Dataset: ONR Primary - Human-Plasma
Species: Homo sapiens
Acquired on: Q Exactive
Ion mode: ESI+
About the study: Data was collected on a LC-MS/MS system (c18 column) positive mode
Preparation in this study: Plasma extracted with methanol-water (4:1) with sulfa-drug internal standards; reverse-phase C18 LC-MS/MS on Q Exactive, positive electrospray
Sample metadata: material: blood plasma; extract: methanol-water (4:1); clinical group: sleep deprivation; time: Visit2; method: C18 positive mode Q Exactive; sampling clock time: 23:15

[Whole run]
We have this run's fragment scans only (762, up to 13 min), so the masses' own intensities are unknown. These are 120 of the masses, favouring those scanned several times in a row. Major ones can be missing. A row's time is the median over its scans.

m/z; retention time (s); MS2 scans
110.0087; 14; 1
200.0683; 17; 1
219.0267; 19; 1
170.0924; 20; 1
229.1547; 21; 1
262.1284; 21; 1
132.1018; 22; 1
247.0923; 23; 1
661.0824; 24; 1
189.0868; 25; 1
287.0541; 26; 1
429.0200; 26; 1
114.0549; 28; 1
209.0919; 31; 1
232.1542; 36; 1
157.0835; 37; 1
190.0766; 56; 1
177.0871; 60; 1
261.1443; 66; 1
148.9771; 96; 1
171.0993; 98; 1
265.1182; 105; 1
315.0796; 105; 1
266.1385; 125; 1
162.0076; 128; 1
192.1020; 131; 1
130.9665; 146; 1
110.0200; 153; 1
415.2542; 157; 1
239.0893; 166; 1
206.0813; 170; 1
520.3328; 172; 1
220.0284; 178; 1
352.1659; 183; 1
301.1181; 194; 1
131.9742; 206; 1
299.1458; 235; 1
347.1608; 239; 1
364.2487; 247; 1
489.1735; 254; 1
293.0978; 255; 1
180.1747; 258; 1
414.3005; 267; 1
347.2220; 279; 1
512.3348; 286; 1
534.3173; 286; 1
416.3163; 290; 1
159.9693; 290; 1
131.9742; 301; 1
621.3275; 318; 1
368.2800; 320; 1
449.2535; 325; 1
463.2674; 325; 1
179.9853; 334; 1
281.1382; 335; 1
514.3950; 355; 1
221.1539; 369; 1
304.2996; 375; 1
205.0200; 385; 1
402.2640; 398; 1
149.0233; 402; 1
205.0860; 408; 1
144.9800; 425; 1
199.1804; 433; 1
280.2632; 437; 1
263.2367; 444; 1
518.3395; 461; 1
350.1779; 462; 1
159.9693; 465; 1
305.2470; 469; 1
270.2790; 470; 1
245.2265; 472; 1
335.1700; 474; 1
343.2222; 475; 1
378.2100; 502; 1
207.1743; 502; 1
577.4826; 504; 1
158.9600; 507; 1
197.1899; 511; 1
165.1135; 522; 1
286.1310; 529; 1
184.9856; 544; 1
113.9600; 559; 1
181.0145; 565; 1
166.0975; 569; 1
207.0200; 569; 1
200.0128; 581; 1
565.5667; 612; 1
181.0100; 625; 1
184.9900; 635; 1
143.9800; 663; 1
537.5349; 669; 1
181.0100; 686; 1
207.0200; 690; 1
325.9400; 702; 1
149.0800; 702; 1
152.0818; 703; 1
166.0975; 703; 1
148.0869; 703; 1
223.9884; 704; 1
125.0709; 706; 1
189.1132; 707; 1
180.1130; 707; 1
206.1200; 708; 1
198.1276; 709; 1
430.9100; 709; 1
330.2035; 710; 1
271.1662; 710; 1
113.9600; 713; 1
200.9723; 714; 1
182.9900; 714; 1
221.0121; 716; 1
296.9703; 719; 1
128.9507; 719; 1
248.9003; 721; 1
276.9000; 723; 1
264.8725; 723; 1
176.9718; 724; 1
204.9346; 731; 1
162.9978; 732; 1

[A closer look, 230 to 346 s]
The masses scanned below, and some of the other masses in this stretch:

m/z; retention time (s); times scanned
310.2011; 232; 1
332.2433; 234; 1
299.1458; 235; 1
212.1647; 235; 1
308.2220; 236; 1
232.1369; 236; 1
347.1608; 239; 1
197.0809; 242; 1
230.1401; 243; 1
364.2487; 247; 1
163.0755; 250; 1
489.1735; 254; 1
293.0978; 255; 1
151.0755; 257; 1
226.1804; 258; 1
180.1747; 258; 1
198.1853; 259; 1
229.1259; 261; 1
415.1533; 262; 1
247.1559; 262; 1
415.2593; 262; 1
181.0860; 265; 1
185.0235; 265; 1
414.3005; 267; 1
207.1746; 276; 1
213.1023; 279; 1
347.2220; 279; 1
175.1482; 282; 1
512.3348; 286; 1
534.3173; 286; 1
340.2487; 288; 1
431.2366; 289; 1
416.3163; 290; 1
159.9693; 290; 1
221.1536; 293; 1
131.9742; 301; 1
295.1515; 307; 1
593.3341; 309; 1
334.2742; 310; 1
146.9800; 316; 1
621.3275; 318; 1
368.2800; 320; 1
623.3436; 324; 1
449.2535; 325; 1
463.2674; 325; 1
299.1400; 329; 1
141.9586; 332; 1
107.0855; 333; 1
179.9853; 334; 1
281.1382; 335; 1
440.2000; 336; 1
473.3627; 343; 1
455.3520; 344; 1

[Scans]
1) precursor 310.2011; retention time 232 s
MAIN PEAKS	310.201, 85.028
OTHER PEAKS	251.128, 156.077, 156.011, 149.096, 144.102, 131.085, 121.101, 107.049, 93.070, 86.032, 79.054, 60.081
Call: [M+H]+ of CAR 10:3, C17H27NO4 (rule-based lipid annotation). Double-bond position and branching are not determined.
Peaks:
310.201 precursor
251.128 C14H19O4+
121.101 C9H13+
93.070 C7H9+
85.028 C4H5O2+
79.054 C6H7+
60.081 C3H10N+

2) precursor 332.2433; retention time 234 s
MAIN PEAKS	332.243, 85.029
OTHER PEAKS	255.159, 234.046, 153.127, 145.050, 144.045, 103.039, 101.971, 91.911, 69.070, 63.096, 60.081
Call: Level 3: CAR 10:0;O | C17H33NO5 | [M+H]+. The places of the oxygens and of any double bond are not determined.
Peaks:
332.243 precursor
153.127 C10H17O+
145.050 C6H9O4+
85.029 C4H5O2+
60.081 C3H10N+

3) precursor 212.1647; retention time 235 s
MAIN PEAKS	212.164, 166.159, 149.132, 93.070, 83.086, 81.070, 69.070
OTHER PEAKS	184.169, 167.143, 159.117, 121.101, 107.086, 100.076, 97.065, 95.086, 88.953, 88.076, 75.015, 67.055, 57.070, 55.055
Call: The ion is C12H22NO2+. Estimated probability 1.00.
Peaks:
212.164 precursor
184.169 C11H22NO+
167.143 C11H19O+
166.159 C11H20N+
159.117 C12H15+
149.132 C11H17+
121.101 C9H13+
107.086 C8H11+
100.076 C5H10NO+
97.065 C6H9O+
95.086 C7H11+
93.070 C7H9+
88.076 C4H10NO+
83.086 C6H11+
81.070 C6H9+
69.070 C5H9+
67.055 C5H7+
57.070 C4H9+
55.055 C4H7+

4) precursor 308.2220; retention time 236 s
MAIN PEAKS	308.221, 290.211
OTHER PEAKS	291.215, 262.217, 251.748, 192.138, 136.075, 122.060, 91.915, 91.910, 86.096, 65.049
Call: Likely formula C18H29NO3 ([M+H]+, ion C18H30NO3+). Estimated probability 0.99.
Chance of each structure for C18H29NO3 [M+H]+:
1-hydroxy-12-(5-hydroxy-6-methylpyridin-2-yl)dodecan-6-one, Cc1nc(CCCCCCC(=O)CCCCCO)ccc1O 0.06
12-(4-hydroxyanilino)dodecanoic acid, O=C(O)CCCCCCCCCCCNc1ccc(O)cc1 0.04
O=C(O)CC1(CN2CC3(CCCCC3)CC2=O)CCCCC1 0.03
other 0.87
Peaks:
308.221 precursor
290.211 C18H28NO2+

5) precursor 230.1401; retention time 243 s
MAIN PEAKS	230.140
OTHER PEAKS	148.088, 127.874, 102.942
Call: Best ion formula, uncertain: C12H16N5+. This scan alone may not settle the call.

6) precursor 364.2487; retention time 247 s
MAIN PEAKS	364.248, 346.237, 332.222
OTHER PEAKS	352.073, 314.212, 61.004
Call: Likely formula C21H33NO4 ([M+H]+, ion C21H34NO4+). Estimated probability 0.98. Likely class: Prenol lipids.
Chance of each structure for C21H33NO4 [M+H]+:
CCN1CC2CCC(OC)C34C2CC(C13)C1(O)CC(O)C2CC4C1C2O (in silico) 0.06
COC1CC2(O)C3CC4C5(C)CCC(O)C4(C4CC1C(O)C42)C3N(C)C5 (in silico) 0.05
other 0.89
Peaks:
364.248 precursor
346.237 C21H32NO3+
332.222 C20H30NO3+
314.212 C20H28NO2+

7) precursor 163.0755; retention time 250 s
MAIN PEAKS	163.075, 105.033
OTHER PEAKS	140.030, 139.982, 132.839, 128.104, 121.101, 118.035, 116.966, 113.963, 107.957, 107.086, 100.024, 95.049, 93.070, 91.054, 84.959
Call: The ion is C10H11O2+. Estimated probability 0.94.
Chance of each structure:
3-hydroxypropyl benzoate, O=C(OCCCO)c1ccccc1 as [M+H-H2O]+ 0.05
Benzoylacetone, CC(=O)CC(=O)c1ccccc1 as [M+H]+ 0.05
Allyl benzoate, C=CCOC(=O)c1ccccc1 as [M+H]+ 0.04
other 0.86
Peaks:
163.075 precursor
105.033 C7H5O+

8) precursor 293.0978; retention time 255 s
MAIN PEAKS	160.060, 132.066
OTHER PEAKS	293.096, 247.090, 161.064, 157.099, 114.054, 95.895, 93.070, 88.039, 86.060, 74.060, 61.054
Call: Neutral formula C10H16N2O8 ([M+H]+); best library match EDTA, SMILES O=C(O)CN(CCN(CC(=O)O)CC(=O)O)CC(=O)O.
Peaks:
293.096 precursor
160.060 C6H10NO4+ from *CCN(CC(=O)O)CC(=O)O
132.066 C5H10NO3+
114.054 C5H8NO2+
88.039 C3H6NO2+
86.060 C4H8NO+
74.060 C3H8NO+

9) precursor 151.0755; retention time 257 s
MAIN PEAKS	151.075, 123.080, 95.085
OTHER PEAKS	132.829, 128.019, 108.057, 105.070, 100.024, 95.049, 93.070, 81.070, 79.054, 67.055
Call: The ion is C9H11O2+. Estimated probability 1.00.
Peaks:
151.075 precursor
123.080 C8H11O+
105.070 C8H9+
95.085 C7H11+
93.070 C7H9+
81.070 C6H9+
79.054 C6H7+
67.055 C5H7+

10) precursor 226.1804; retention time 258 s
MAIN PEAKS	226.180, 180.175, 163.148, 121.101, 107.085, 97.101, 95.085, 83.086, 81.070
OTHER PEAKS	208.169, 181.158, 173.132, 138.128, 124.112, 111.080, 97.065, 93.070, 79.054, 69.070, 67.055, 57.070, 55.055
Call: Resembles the [M+H-H2O]+ spectrum of FA 13:1;O2 (m/z 227.1642); the precursor differs by +HN -O. That gives C13H24NO2+. Probably O replaced by NH (such as acid to amide); the site is not known. The scaffold is a hypothesis.
Peaks:
226.180 precursor
181.158 C12H21O+
180.175 C12H22N+
163.148 C12H19+
138.128 C9H16N+
124.112 C8H14N+
121.101 C9H13+
111.080 C7H11O+
107.085 C8H11+
97.101 C7H13+
97.065 C6H9O+
95.085 C7H11+
93.070 C7H9+
83.086 C6H11+
81.070 C6H9+
79.054 C6H7+
69.070 C5H9+
67.055 C5H7+
57.070 C4H9+
55.055 C4H7+

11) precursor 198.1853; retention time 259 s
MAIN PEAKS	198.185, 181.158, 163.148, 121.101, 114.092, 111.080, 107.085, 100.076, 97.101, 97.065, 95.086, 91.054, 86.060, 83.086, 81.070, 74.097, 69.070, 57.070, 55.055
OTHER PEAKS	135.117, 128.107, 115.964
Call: The ion is C12H24NO+. Estimated probability 1.00.
Chance of each structure for C12H25NO2 [M+H-H2O]+:
3-hydroxydodecanamide, CCCCCCCCCC(O)CC(N)=O 0.07
CCCCCCC(O)CCCCC(N)=O (in silico) 0.03
other 0.90
Peaks:
198.185 precursor
181.158 C12H21O+
163.148 C12H19+
135.117 C10H15+
128.107 C7H14NO+
121.101 C9H13+
114.092 C6H12NO+
111.080 C7H11O+
107.085 C8H11+
100.076 C5H10NO+
97.101 C7H13+
97.065 C6H9O+
95.086 C7H11+
91.054 C7H7+
86.060 C4H8NO+
83.086 C6H11+
81.070 C6H9+
74.097 C4H12N+
69.070 C5H9+
57.070 C4H9+
55.055 C4H7+

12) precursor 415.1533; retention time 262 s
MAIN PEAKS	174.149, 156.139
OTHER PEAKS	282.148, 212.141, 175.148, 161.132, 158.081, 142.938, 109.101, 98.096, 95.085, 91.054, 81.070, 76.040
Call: Small ions: 174.149 C9H20NO2+, 158.081 C7H12NO3+, 156.139 C9H18NO+, 98.096 C6H12N+, 95.085 C7H11+, 91.054 C7H7+, 76.040 C2H6NO2+. Formula candidates: C21H24ClN4O3+ 0.24. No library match.

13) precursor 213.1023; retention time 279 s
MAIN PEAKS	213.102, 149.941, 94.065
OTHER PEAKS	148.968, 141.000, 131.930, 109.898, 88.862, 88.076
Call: 1,3-Diphenylurea, O=C(Nc1ccccc1)Nc1ccccc1; C13H12N2O, [M+H]+. No standard was run. Estimated probability 1.00. Likely class: Benzene and substituted derivatives.
Chance of each structure for C13H12N2O [M+H]+:
1,3-Diphenylurea, O=C(Nc1ccccc1)Nc1ccccc1 1.00
other 0.00
Peaks:
213.102 precursor
94.065 C6H8N+ from *Nc1ccccc1

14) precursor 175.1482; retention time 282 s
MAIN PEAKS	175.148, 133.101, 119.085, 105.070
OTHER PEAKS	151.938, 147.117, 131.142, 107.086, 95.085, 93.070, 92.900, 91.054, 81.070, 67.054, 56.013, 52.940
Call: The ion is C13H19+. Estimated probability 1.00.
Peaks:
175.148 precursor
147.117 C11H15+
133.101 C10H13+
119.085 C9H11+
107.086 C8H11+
105.070 C8H9+
95.085 C7H11+
93.070 C7H9+
91.054 C7H7+
81.070 C6H9+
67.054 C5H7+

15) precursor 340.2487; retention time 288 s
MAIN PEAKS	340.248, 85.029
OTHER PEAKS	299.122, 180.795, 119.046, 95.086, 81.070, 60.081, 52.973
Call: The ion is C19H34NO4+. Estimated probability 1.00.
Peaks:
340.248 precursor
85.029 C4H5O2+
81.070 C6H9+
60.081 C3H10N+

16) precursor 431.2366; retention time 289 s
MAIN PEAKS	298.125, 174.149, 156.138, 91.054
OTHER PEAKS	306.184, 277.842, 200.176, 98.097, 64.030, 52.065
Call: Small ions: 174.149 C9H20NO2+, 156.138 C9H18NO+, 98.097 C6H12N+, 91.054 C7H7+. Often a marker: 91.054 (benzyl or tropylium); isomers are possible. No formula scored well. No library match.

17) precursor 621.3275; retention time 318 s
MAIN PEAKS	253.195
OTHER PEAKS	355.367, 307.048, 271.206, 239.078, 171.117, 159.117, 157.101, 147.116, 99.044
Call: The ion is C33H49O11+. Estimated probability 0.96.
Peaks:
271.206 C19H27O+
253.195 C19H25+
171.117 C13H15+
159.117 C12H15+
157.101 C12H13+
147.116 C11H15+
99.044 C5H7O2+

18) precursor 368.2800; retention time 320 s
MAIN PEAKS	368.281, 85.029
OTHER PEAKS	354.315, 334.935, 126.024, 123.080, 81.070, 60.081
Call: The ion is C21H38NO4+. Estimated probability 0.99.
Peaks:
368.281 precursor
123.080 C8H11O+
85.029 C4H5O2+
81.070 C6H9+
60.081 C3H10N+

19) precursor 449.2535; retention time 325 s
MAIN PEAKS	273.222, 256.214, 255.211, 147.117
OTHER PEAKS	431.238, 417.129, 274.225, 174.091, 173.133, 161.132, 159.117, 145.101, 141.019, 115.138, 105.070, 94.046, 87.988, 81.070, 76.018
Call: The ion is C25H37O7+. Estimated probability 0.99.
Peaks:
273.222 C19H29O+
255.211 C19H27+
173.133 C13H17+
161.132 C12H17+
159.117 C12H15+
147.117 C11H15+
145.101 C11H13+
141.019 C6H5O4+
81.070 C6H9+

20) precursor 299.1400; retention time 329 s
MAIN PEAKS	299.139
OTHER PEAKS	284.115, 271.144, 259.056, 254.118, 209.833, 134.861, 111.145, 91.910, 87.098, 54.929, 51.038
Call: Best ion formula, uncertain: C17H19N2O3+. This scan alone may not settle the call.

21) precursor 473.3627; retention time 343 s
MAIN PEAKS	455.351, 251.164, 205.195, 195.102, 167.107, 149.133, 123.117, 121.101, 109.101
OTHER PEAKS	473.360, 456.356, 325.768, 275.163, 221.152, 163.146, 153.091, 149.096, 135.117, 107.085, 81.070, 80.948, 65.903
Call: The ion is C30H49O4+. Estimated probability 1.00.
Peaks:
473.360 precursor
455.351 C30H47O3+
251.164 C15H23O3+
205.195 C15H25+
195.102 C11H15O3+
167.107 C10H15O2+
153.091 C9H13O2+
149.133 C11H17+
149.096 C10H13O+
135.117 C10H15+
123.117 C9H15+
121.101 C9H13+
109.101 C8H13+
107.085 C8H11+
81.070 C6H9+

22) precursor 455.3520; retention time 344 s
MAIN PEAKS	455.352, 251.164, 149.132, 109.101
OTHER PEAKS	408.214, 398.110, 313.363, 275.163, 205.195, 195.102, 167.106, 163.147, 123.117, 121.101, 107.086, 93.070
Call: The ion is C30H47O3+. Estimated probability 1.00.
Peaks:
455.352 precursor
251.164 C15H23O3+
205.195 C15H25+
195.102 C11H15O3+
167.106 C10H15O2+
149.132 C11H17+
123.117 C9H15+
121.101 C9H13+
109.101 C8H13+
107.086 C8H11+
93.070 C7H9+

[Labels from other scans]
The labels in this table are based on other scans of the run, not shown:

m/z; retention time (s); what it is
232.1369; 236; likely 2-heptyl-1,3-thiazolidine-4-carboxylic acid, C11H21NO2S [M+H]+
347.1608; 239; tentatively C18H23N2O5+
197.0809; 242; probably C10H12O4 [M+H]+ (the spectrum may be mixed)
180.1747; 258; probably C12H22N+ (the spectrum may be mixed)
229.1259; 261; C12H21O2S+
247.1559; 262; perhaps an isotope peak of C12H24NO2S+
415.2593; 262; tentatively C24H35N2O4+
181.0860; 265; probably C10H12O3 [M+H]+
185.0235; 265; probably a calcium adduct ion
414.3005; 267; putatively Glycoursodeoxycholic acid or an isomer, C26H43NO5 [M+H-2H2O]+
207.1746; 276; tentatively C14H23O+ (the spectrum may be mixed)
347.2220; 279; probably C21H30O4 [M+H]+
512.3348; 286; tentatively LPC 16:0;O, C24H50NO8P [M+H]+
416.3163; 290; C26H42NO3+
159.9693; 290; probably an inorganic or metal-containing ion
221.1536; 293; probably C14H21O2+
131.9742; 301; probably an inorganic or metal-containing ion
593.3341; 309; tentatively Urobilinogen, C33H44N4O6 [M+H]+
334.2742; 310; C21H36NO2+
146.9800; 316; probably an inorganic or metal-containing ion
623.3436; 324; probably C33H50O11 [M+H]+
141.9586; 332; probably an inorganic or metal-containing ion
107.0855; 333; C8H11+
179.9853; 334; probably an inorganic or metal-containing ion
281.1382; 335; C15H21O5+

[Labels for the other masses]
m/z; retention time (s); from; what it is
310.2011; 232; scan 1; CAR 10:3, C17H27NO4 [M+H]+
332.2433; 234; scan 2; CAR 10:0;O, C17H33NO5 [M+H]+
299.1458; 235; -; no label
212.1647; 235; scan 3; C12H22NO2+
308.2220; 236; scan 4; probably C18H29NO3 [M+H]+
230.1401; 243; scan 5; tentatively C12H16N5+
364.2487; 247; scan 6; probably C21H33NO4 [M+H]+
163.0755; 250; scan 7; C10H11O2+
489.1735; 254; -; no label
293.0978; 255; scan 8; putatively EDTA, C10H16N2O8 [M+H]+, usually a lab contaminant
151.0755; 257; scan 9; C9H11O2+
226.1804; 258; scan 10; C13H24NO2+
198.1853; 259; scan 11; C12H24NO+
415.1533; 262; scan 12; no label
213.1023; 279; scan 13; 1,3-Diphenylurea, C13H12N2O [M+H]+, usually a lab contaminant
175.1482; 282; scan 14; C13H19+
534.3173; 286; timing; probably [M+Na]+ of the molecule that gives 512.3348 (tentatively LPC 16:0;O)
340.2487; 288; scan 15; C19H34NO4+
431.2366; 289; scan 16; no label
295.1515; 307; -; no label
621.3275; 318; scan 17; C33H49O11+
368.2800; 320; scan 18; C21H38NO4+
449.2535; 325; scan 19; C25H37O7+
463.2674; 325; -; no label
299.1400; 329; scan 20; tentatively C17H19N2O3+
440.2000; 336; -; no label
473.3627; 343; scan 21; C30H49O4+
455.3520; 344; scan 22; C30H47O3+

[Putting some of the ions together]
- At 286 s, 2 masses probably come from one molecule, tentatively LPC 16:0;O (C24H50NO8P): 512.3348 [M+H]+ and 534.3173 [M+Na]+.